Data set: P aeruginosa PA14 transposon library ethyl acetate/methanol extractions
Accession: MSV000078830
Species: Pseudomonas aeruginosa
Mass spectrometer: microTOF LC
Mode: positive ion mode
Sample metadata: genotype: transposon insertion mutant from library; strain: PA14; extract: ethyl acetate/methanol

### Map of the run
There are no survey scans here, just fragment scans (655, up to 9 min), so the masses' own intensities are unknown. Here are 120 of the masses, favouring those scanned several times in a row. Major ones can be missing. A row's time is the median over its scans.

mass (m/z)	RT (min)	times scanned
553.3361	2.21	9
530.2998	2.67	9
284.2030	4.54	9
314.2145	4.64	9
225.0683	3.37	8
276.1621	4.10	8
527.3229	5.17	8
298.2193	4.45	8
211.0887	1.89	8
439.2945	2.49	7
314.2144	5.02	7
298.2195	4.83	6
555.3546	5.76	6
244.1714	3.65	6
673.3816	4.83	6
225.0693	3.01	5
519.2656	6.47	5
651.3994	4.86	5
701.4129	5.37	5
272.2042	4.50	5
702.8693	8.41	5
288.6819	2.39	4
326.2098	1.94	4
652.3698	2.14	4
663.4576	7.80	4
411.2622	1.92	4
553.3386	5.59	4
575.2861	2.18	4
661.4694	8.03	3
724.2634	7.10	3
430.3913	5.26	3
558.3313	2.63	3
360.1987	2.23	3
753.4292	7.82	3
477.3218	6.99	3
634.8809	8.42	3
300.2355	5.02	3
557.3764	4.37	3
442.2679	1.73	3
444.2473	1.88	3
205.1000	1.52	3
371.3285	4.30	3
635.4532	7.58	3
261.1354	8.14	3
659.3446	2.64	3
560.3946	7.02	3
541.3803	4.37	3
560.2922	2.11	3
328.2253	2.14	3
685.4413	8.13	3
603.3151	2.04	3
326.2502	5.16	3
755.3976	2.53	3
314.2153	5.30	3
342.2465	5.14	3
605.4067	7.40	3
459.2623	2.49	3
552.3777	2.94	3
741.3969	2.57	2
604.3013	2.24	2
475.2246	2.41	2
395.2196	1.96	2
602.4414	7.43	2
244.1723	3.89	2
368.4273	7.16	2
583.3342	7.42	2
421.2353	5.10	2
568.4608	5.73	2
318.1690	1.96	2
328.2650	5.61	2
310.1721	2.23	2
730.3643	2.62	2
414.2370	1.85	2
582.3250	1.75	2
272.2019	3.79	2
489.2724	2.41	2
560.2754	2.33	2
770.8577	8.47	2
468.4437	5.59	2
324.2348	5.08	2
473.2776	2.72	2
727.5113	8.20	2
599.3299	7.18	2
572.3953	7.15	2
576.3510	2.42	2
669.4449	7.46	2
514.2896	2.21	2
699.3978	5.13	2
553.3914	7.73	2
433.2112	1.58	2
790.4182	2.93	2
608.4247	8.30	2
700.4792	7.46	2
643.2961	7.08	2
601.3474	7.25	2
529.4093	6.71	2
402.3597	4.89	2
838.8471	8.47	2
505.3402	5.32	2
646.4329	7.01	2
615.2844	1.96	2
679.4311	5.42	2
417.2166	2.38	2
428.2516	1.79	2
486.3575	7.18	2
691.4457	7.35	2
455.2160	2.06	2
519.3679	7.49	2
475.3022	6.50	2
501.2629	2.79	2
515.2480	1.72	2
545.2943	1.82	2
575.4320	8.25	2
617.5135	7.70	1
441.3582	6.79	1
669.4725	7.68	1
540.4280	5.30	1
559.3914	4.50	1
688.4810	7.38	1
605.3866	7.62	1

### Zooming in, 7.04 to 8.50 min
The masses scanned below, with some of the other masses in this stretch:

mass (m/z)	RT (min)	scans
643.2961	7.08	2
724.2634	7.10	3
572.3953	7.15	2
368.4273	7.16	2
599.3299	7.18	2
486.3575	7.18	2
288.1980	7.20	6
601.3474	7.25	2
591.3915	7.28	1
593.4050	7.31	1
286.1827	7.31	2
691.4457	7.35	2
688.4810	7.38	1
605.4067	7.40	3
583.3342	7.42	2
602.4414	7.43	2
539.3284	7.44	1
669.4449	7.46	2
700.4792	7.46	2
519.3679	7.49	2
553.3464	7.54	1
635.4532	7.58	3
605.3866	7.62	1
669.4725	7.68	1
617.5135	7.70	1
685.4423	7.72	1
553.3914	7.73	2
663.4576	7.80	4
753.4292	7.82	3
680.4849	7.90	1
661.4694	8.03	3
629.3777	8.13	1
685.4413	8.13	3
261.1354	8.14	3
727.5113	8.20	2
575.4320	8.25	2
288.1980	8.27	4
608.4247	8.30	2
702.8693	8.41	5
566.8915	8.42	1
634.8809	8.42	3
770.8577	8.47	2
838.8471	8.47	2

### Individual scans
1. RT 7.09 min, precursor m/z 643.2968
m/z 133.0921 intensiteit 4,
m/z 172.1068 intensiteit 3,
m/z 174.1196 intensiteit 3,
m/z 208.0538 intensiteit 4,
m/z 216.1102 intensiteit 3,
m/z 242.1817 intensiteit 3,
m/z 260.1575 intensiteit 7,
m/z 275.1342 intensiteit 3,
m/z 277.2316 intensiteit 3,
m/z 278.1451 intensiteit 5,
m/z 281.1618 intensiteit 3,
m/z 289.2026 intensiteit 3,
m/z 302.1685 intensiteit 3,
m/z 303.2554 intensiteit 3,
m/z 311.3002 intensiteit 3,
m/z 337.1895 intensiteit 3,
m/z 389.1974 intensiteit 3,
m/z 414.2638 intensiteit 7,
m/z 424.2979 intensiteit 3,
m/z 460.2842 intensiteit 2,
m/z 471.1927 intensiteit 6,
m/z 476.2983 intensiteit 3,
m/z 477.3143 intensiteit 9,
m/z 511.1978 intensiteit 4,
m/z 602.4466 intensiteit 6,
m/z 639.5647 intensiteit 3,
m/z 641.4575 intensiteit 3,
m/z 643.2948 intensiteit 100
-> Likely formula C33H50O7P2 ([M+Na]+, ion C33H50NaO7P2+). Another ion of the same compound would help confirm this. Estimated probability 0.78.
Peak assignments:
  643.2948 C33H50NaO7P2+ precursor
  303.2554 C17H35O4+

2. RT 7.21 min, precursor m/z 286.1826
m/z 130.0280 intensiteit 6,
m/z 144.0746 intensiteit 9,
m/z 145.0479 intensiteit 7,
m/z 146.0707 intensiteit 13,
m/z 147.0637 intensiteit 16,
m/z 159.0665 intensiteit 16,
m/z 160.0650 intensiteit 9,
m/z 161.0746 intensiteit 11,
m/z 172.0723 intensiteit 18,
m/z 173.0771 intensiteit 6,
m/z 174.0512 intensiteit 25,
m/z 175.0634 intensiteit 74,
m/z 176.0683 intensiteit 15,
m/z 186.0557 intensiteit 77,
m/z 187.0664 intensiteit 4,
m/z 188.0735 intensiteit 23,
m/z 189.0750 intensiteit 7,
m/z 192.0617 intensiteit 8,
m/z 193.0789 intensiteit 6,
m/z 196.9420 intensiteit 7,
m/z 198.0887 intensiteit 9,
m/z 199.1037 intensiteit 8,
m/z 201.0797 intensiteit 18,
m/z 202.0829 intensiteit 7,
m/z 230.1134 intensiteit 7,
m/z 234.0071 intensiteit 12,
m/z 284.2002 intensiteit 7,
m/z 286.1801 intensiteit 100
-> Ion formula probably C18H24NO2+. This scan alone may not settle the call. Estimated probability 0.70.
Peak assignments:
  286.1801 C18H24NO2+ precursor
  186.0557 C11H8NO2+
Candidates for C18H23NO2 [M+H]+, with the chance of each:
  0.09 1-hydroxy-2-(non-1-en-1-yl)quinolin-4-one, CCCCCCCC=Cc1cc(=O)c2ccccc2n1O
  0.06 1-hydroxy-2-[(E)-non-2-enyl]quinolin-4-one, CCCCCCC=CCc1cc(=O)c2ccccc2n1O
  0.04 CCCCCC=CCc1c(C)c(O)c2ccccc2[n+]1[O-]
  0.81 other

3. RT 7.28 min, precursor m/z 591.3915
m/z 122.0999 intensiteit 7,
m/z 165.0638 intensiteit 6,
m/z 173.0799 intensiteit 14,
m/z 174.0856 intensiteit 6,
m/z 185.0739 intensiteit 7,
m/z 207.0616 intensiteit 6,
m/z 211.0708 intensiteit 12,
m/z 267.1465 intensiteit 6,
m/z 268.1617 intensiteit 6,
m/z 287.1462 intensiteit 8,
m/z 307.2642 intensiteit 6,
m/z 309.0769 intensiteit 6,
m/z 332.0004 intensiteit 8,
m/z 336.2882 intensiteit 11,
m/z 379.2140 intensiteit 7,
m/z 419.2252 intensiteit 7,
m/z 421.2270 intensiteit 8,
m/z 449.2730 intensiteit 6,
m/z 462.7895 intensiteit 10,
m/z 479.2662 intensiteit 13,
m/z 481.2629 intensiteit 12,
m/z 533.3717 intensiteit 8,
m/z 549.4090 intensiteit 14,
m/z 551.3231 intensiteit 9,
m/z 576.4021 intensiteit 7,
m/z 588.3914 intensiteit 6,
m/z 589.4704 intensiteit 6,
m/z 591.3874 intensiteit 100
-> Ion formula probably C36H57NaO3P+. Another ion of the same compound would help confirm this.

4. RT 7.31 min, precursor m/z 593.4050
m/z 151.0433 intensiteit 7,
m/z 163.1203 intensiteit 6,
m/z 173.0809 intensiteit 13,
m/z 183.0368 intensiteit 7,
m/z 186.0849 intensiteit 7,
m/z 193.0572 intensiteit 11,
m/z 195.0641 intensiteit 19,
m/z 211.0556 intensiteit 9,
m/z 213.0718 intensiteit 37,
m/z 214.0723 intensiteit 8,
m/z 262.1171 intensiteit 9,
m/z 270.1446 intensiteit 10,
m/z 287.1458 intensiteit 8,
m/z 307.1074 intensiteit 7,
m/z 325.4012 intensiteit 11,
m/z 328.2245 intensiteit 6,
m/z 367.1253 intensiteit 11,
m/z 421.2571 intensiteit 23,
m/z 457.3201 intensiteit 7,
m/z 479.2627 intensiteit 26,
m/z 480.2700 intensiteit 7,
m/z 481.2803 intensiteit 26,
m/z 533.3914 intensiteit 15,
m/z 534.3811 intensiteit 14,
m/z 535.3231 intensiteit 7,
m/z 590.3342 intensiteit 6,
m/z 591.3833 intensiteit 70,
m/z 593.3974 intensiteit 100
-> Likely formula C32H58O8 ([M+Na]+, ion C32H58NaO8+). This scan alone may not settle the call. Estimated probability 0.76.
Peak assignments:
  593.3974 C32H58NaO8+ precursor
  535.3231 C28H48NaO8+
  481.2803 C24H42NaO8+
  479.2627 C24H40NaO8+
  457.3201 C25H45O7+
  421.2571 C22H38NaO6+
  173.0809 C8H13O4+
Candidates for C32H58O8 [M+Na]+, with the chance of each:
  0.35 tris(2-ethylhexyl) 2-acetyloxypropane-1,2,3-tricarboxylate, CCCCC(CC)COC(=O)CC(CC(=O)OCC(CC)CCCC)(OC(C)=O)C(=O)OCC(CC)CCCC
  0.65 other

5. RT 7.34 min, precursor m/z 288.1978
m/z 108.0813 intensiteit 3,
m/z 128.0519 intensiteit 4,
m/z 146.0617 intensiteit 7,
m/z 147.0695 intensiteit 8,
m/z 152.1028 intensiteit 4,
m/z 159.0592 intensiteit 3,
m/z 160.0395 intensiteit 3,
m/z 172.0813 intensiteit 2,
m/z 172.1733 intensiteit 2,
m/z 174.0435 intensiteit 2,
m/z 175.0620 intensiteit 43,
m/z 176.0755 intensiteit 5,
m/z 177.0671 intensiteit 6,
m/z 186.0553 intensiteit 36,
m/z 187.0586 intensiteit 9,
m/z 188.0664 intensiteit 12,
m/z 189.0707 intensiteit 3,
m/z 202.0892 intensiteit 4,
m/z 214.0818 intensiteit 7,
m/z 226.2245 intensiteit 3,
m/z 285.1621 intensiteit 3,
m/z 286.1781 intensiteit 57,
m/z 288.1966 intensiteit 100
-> Likely calcium adduct ion: CaC17H30N+. Estimated probability 0.56.

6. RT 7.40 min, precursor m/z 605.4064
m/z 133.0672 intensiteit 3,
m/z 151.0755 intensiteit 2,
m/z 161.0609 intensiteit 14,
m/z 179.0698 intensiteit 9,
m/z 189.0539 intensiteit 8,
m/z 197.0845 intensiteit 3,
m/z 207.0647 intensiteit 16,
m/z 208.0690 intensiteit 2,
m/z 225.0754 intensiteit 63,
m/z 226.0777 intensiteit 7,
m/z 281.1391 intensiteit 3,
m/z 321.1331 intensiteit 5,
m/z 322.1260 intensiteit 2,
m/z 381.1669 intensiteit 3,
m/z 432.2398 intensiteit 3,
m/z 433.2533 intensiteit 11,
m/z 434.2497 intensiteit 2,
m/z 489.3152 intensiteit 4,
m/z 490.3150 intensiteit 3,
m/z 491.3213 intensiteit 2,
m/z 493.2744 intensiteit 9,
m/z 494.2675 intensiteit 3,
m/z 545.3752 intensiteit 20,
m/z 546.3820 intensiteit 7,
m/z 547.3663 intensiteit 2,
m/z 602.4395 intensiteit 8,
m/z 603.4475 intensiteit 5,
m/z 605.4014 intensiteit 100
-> Ion formula probably C33H58NaO8+. Estimated probability 0.67.
Peak assignments:
  605.4014 C33H58NaO8+ precursor
  545.3752 C31H54NaO6+
  493.2744 C25H42NaO8+
  489.3152 C27H46NaO6+
  433.2533 C23H38NaO6+
  161.0609 C10H9O2+

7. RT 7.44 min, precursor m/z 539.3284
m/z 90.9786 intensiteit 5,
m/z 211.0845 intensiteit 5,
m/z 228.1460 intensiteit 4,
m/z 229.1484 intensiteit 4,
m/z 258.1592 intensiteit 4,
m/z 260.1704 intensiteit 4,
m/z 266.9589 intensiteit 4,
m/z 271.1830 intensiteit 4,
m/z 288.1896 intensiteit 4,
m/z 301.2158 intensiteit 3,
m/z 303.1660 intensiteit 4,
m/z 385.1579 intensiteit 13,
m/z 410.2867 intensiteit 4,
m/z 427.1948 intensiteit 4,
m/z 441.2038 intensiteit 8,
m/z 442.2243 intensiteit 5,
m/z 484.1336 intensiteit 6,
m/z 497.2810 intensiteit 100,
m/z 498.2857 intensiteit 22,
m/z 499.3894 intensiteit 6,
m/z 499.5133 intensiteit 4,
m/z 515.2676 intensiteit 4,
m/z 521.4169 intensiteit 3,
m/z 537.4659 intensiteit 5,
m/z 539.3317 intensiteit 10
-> Likely formula C31H49O4P ([M+Na]+, ion C31H49NaO4P+). Another ion of the same compound would help confirm this. Estimated probability 0.73.
Peak assignments:
  539.3317 C31H49NaO4P+ precursor
  497.2810 C28H43NaO4P+
  385.1579 C20H27NaO4P+

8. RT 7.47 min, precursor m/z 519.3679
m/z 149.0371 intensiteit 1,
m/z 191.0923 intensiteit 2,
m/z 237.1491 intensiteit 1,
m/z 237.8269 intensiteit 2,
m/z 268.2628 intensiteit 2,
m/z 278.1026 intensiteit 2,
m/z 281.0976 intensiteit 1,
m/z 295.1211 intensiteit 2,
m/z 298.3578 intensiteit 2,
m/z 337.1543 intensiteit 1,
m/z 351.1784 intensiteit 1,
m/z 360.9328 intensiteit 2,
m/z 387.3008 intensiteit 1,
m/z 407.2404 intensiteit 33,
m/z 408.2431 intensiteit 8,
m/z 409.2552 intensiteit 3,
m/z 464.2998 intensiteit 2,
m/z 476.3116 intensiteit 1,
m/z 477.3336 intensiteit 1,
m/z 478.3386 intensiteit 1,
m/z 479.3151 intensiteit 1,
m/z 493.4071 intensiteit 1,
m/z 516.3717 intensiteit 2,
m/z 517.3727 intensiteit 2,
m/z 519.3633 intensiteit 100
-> Likely formula C29H52O6 ([M+Na]+, ion C29H52NaO6+). Estimated probability 0.78.
Peak assignments:
  519.3633 C29H52NaO6+ precursor
  407.2404 C21H36NaO6+
  351.1784 C17H28NaO6+
  191.0923 C8H15O5+

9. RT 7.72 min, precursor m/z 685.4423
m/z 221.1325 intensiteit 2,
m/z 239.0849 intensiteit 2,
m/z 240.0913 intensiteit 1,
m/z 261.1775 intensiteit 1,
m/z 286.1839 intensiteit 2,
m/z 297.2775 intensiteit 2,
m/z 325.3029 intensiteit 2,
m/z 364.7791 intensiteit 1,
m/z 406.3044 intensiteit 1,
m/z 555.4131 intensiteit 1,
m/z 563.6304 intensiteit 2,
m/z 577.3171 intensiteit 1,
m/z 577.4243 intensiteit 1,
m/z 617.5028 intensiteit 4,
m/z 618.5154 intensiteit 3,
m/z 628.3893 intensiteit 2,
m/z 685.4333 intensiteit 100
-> Composition C42H63NaO4P+; not identified further. Another ion of the same compound would help confirm this.

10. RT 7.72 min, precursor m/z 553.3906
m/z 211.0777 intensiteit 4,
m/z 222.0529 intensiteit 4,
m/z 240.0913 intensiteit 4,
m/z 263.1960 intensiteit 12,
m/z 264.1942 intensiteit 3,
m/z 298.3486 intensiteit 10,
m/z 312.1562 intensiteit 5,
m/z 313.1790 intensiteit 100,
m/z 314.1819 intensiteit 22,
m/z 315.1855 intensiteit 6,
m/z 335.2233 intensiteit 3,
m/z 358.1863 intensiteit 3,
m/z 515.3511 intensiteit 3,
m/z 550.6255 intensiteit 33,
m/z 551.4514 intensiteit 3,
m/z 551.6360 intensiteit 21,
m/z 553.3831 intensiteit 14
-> Ion formula probably C30H58NaO5S+. This scan alone may not settle the call. Estimated probability 0.67.
Peak assignments:
  553.3831 C30H58NaO5S+ precursor
  313.1790 C15H30NaO3S+
  263.1960 C15H28NaO2+
Candidates for C30H58O5S [M+Na]+, with the chance of each:
  0.24 Didodecyl 3,3'-sulphinylbispropionate, CCCCCCCCCCCCOC(=O)CC[S+]([O-])CCC(=O)OCCCCCCCCCCCC
  0.76 other

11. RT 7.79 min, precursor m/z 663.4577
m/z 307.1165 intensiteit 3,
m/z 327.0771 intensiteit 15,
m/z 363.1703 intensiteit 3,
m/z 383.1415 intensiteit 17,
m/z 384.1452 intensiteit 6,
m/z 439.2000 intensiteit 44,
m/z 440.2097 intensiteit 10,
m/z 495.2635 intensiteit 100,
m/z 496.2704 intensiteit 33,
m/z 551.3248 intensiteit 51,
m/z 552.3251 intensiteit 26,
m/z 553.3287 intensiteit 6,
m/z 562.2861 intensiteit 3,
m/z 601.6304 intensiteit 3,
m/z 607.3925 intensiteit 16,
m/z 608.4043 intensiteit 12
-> [M+H]+ of C42H63O4P, probably Tris(2,4-di-tert-butylphenyl)phosphate, CC(C)(C)c1ccc(OP(=O)(Oc2ccc(C(C)(C)C)cc2C(C)(C)C)Oc2ccc(C(C)(C)C)cc2C(C)(C)C)c(C(C)(C)C)c1. Estimated probability 0.82. Likely class: Organic phosphoric acids and derivatives.
Peak assignments:
  607.3925 C38H56O4P+
  551.3248 C34H48O4P+
  495.2635 C30H40O4P+
  439.2000 C26H32O4P+
  383.1415 C22H24O4P+
Candidates for C42H63O4P [M+H]+, with the chance of each:
  0.82 Tris(2,4-di-tert-butylphenyl)phosphate, CC(C)(C)c1ccc(OP(=O)(Oc2ccc(C(C)(C)C)cc2C(C)(C)C)Oc2ccc(C(C)(C)C)cc2C(C)(C)C)c(C(C)(C)C)c1
  0.18 other

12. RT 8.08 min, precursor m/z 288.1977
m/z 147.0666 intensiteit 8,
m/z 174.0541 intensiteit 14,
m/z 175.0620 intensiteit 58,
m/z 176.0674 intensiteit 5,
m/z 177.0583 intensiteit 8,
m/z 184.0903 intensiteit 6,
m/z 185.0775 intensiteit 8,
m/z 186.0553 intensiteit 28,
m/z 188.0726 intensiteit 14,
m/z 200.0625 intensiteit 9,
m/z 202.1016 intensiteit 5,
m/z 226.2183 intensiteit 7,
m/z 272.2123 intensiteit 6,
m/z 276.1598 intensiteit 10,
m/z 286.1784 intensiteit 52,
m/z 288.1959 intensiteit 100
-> Likely calcium adduct ion: CaC17H30N+. Estimated probability 0.56.

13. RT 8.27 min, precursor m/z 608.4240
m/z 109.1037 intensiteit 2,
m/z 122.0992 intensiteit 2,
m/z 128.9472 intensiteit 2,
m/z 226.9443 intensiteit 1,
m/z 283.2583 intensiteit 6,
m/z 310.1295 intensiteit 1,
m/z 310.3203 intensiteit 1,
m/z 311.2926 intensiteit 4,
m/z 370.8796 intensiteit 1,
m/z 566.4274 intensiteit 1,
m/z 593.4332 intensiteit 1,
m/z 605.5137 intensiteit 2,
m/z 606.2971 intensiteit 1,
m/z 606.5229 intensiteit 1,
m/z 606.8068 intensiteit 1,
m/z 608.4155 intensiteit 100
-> Ion formula probably C36H60NNaO3P+. Another ion of the same compound would help confirm this.

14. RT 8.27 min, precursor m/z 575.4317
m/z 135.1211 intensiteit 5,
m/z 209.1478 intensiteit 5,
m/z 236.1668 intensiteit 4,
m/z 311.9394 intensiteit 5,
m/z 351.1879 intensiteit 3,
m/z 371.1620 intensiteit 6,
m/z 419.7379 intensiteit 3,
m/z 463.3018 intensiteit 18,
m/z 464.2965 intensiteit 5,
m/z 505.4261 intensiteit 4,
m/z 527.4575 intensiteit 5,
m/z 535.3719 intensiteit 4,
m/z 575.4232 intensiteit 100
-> Ion formula probably C33H60NaO6+. This scan alone may not settle the call.

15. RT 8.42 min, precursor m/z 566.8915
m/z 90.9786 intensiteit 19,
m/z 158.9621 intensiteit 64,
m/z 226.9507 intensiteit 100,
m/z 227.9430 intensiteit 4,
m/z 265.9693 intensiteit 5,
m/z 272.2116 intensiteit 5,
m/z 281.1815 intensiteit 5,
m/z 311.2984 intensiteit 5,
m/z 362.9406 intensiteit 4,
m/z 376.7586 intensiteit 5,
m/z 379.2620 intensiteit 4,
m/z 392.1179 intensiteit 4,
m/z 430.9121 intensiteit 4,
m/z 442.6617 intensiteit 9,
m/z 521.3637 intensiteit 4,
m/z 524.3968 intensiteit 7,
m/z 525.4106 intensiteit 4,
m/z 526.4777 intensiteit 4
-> Reads as salt cluster ion. Estimated probability 0.80.

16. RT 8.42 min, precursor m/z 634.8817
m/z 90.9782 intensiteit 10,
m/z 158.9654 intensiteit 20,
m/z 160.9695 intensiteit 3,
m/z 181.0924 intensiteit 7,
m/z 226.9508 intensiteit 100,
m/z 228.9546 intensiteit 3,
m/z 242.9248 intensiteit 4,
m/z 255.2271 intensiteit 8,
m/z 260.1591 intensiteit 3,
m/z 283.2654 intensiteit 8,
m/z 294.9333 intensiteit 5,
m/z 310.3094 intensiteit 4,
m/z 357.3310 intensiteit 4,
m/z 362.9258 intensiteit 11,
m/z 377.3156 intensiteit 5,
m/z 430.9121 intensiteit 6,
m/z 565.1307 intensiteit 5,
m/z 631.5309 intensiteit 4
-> Reads as inorganic or metal-containing ion. Estimated probability 0.80.

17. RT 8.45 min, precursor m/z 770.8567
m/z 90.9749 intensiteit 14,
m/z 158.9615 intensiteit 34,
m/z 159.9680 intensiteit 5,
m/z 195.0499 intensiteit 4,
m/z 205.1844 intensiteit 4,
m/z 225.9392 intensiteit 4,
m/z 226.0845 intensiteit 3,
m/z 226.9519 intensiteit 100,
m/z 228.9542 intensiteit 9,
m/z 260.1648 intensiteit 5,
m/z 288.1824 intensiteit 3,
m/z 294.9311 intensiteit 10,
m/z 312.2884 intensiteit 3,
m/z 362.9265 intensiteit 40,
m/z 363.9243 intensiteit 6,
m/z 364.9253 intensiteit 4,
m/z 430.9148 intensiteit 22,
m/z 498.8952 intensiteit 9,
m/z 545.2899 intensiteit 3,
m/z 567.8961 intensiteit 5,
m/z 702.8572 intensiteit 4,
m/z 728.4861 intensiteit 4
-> Reads as salt cluster ion. This scan alone may not settle the call. Estimated probability 0.88.

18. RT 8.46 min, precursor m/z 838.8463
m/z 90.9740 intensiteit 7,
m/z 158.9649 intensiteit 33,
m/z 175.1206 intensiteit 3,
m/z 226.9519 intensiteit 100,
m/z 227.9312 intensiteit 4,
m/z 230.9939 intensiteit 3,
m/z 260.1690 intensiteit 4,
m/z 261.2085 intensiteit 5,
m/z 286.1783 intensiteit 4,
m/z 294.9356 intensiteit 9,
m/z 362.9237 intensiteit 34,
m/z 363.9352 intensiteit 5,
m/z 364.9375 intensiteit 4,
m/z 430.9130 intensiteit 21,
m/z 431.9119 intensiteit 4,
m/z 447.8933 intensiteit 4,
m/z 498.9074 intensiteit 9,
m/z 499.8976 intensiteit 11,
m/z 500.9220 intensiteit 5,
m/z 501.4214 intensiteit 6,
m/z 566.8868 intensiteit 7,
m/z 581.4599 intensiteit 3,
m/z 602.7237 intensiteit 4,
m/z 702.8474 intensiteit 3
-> Likely salt cluster ion: C12H8O20F6Na11+. Estimated probability 0.89.

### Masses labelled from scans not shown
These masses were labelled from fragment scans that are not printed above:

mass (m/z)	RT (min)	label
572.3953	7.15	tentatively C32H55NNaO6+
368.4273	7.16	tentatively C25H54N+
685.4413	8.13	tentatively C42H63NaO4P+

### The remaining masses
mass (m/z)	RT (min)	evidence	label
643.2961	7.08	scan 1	probably C33H50O7P2 [M+Na]+
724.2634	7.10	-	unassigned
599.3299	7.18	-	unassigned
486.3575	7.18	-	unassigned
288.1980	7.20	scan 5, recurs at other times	probably a calcium adduct ion (perhaps background, or a peak's tail)
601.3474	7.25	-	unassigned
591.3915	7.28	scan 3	tentatively C36H57NaO3P+
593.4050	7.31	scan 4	probably C32H58O8 [M+Na]+
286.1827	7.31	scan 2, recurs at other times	tentatively C18H24NO2+ (perhaps background, or a peak's tail)
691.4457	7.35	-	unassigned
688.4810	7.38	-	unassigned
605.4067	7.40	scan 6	tentatively C33H58NaO8+
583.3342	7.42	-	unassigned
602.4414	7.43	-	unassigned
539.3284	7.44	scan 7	probably C31H49O4P [M+Na]+
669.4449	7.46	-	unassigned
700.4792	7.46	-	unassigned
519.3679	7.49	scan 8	probably C29H52O6 [M+Na]+
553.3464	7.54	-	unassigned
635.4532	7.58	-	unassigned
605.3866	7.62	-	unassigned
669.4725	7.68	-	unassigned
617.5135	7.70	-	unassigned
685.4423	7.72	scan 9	probably C42H63NaO4P+
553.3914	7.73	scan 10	tentatively C30H58NaO5S+
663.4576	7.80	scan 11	likely Tris(2,4-di-tert-butylphenyl)phosphate, C42H63O4P [M+H]+, usually a lab contaminant
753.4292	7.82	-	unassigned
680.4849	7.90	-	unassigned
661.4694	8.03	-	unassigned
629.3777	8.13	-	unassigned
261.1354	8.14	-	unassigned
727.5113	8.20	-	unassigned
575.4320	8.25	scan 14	tentatively C33H60NaO6+
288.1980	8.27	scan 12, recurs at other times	probably a calcium adduct ion (perhaps background, or a peak's tail)
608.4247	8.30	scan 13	tentatively C36H60NNaO3P+
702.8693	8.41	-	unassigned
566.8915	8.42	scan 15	probably a salt cluster ion
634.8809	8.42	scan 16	probably an inorganic or metal-containing ion
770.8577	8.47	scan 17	probably a salt cluster ion
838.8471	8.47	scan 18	probably a salt cluster ion